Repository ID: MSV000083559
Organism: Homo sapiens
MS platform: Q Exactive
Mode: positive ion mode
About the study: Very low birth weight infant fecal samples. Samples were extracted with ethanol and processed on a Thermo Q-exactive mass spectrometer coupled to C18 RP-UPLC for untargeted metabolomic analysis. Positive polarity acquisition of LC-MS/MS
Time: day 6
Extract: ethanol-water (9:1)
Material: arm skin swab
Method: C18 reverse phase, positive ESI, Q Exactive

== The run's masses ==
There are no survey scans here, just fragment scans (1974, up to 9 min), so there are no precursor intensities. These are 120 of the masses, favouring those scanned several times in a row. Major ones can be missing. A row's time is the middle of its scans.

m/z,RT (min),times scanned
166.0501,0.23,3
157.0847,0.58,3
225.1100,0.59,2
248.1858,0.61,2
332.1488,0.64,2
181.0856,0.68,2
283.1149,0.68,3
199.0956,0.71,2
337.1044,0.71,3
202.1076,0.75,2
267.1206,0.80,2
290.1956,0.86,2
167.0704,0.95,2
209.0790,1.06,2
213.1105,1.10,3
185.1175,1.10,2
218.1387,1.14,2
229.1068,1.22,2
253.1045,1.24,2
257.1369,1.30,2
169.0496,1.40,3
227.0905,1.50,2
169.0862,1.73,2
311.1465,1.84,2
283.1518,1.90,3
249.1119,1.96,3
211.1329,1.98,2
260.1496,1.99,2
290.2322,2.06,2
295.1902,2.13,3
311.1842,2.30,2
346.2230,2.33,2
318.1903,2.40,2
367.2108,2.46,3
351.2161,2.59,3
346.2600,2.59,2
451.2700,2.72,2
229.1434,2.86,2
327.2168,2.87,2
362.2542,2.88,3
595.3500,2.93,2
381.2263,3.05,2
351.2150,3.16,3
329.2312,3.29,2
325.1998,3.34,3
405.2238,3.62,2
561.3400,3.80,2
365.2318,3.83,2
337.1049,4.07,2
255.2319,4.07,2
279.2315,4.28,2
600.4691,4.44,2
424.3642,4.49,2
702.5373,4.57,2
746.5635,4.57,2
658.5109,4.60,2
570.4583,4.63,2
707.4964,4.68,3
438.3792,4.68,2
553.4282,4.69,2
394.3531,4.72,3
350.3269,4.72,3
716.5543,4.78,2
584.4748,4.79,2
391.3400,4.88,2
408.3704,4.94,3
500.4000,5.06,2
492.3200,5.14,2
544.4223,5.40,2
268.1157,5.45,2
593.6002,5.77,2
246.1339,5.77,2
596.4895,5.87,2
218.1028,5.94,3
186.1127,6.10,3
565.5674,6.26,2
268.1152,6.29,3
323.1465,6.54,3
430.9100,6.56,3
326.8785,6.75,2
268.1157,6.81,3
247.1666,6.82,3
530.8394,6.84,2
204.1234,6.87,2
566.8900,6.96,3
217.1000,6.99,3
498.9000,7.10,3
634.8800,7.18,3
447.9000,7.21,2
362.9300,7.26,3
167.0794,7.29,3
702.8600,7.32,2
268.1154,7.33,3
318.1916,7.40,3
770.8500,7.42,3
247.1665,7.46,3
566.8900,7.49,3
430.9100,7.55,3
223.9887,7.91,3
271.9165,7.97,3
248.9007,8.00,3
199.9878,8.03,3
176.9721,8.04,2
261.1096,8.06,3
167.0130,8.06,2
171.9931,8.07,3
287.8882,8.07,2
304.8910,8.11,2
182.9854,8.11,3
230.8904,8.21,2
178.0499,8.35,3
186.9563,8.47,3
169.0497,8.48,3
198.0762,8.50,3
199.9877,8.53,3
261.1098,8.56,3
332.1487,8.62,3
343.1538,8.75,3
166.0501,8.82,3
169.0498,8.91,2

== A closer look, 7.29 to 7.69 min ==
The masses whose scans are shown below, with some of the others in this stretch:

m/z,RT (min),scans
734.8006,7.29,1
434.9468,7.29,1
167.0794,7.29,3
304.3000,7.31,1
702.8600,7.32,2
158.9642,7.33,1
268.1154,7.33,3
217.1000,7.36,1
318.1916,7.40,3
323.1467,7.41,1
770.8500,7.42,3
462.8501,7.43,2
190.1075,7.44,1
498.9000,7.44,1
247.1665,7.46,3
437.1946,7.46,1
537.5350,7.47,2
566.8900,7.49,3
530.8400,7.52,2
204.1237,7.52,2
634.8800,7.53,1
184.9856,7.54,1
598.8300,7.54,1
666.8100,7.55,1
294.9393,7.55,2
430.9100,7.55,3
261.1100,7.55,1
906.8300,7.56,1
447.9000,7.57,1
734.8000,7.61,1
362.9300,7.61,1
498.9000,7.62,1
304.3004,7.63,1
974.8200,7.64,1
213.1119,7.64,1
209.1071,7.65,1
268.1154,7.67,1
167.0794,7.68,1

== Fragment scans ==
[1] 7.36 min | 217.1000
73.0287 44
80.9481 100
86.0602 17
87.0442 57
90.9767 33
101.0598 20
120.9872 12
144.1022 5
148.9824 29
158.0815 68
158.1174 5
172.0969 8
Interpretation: By mass alone: 87.0442 C4H7O2+, 86.0602 C4H8NO+, 73.0287 C3H5O2+.

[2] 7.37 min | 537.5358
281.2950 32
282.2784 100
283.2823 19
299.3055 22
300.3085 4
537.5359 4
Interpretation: Tentatively N-[2-(hexadecanoylamino)ethyl]hexadecanamide, CCCCCCCCCCCCCCCC(=O)NCCNC(=O)CCCCCCCCCCCCCCC or a related isomer (C34H68N2O2, [M+H]+). Estimated probability 0.68. Class: Fatty Acyls.
Peak assignments:
  537.5359 precursor
  299.3055 C18H39N2O+
  282.2784 C18H36NO+
  281.2950 C18H37N2+

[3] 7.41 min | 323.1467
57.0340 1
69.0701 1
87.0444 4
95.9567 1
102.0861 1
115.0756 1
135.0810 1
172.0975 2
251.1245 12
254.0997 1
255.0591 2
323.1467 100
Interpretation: Tentative formulas, best first: C13H27N2O3S2+, score 0.15. By mass alone: 172.0975 C8H14NO3+, 135.0810 C9H11O+, 87.0444 C4H7O2+, 69.0701 C5H9+, 57.0340 C3H5O+.

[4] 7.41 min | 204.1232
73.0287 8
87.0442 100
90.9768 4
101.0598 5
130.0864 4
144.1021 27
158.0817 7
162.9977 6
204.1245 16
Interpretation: Ion formula probably C9H18NO4+. Estimated probability 0.74.
Peak assignments:
  204.1245 precursor
  158.0817 C7H12NO3+ loss of C2H6O
  144.1021 C7H14NO2+ loss of C2H4O2
  101.0598 C5H9O2+
  87.0442 C4H7O2+
  73.0287 C3H5O2+

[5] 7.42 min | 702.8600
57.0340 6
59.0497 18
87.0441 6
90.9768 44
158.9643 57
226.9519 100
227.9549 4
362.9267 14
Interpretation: By mass alone: 87.0441 C4H7O2+, 59.0497 C3H7O+, 57.0340 C3H5O+.

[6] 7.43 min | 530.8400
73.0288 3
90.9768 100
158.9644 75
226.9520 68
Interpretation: Likely salt cluster ion: C5H9O12Cl2Na7K+. Estimated probability 0.85.

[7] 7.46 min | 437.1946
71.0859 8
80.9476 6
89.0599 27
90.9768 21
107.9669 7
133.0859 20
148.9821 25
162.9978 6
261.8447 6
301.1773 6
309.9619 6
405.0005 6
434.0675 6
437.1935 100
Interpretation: Ion formula probably C24H30NaO6+. A better scan would help confirm this.

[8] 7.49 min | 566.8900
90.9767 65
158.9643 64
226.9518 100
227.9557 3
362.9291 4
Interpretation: Likely salt cluster ion. Estimated probability 0.80.

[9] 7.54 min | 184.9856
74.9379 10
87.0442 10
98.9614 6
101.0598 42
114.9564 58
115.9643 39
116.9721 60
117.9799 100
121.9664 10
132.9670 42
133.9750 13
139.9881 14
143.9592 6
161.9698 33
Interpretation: Likely inorganic or metal-containing ion. Estimated probability 0.80.

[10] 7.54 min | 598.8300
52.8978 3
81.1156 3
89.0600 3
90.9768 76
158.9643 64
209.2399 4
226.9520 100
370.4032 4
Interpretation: Likely inorganic or metal-containing ion. Estimated probability 0.80.

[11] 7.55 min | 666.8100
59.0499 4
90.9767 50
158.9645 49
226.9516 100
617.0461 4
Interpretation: Likely inorganic or metal-containing ion. Estimated probability 0.80.

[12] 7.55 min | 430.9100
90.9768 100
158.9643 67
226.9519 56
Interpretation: Likely salt cluster ion. Estimated probability 0.80.

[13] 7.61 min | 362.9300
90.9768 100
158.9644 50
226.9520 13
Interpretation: Likely salt cluster ion. Estimated probability 0.97.

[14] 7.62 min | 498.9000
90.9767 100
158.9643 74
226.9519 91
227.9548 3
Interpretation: Likely salt cluster ion. Estimated probability 0.96.

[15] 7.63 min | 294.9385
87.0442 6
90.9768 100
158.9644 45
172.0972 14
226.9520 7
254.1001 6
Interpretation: Likely salt cluster ion. Estimated probability 0.80.

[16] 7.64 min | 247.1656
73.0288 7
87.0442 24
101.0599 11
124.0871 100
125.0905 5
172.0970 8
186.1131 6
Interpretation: Possibly a dimer of the ion at 124.0871. By mass alone: 87.0442 C4H7O2+, 73.0288 C3H5O2+.

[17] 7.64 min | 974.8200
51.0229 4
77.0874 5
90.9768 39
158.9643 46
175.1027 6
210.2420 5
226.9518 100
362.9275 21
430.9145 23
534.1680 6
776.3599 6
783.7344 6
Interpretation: Likely salt cluster ion. Estimated probability 0.88.

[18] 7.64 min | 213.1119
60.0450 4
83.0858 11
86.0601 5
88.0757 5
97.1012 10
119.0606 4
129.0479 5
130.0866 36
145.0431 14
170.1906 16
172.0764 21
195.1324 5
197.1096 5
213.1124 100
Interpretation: Ion formula probably C11H17O4+. The call may need more than this one scan.

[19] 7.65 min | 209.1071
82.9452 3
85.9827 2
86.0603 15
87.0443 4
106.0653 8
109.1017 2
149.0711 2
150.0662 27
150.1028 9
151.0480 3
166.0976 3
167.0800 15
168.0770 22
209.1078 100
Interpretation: By mass alone: 87.0443 C4H7O2+, 86.0603 C4H8NO+.

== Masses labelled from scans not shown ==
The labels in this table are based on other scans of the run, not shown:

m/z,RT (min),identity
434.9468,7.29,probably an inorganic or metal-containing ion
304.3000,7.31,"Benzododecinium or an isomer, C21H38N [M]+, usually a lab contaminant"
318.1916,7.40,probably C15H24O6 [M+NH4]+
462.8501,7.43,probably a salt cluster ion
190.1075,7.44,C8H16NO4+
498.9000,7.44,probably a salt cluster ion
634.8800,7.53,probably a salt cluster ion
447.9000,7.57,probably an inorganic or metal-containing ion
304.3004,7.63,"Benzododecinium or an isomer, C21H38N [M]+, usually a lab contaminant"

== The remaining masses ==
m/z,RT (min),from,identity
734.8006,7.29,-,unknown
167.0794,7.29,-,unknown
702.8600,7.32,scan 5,unknown
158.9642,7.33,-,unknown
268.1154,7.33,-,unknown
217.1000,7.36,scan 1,unknown
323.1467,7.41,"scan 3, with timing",probably [M+Na]+ of the molecule that gives 318.1916 (C15H24O6)
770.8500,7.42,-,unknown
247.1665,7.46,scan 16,unknown
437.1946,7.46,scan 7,tentatively C24H30NaO6+
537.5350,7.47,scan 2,"tentatively N-[2-(hexadecanoylamino)ethyl]hexadecanamide or an isomer, C34H68N2O2 [M+H]+, usually a lab contaminant"
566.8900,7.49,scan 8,probably a salt cluster ion
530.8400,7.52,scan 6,probably a salt cluster ion
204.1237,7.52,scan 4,tentatively C9H18NO4+
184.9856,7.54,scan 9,probably an inorganic or metal-containing ion
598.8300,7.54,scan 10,probably an inorganic or metal-containing ion
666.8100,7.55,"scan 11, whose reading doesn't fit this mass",unknown
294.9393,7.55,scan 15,probably a salt cluster ion
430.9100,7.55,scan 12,probably a salt cluster ion
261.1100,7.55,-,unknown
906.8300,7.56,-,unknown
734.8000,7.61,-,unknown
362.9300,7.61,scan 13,probably a salt cluster ion
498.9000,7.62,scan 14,probably a salt cluster ion
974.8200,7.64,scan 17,probably a salt cluster ion
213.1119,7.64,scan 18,tentatively C11H17O4+
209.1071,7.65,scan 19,unknown
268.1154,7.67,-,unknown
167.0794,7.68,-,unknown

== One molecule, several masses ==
- At 7.40 min, 2 masses probably come from one molecule, C15H24O6: 318.1916 [M+NH4]+ and 323.1467 [M+Na]+.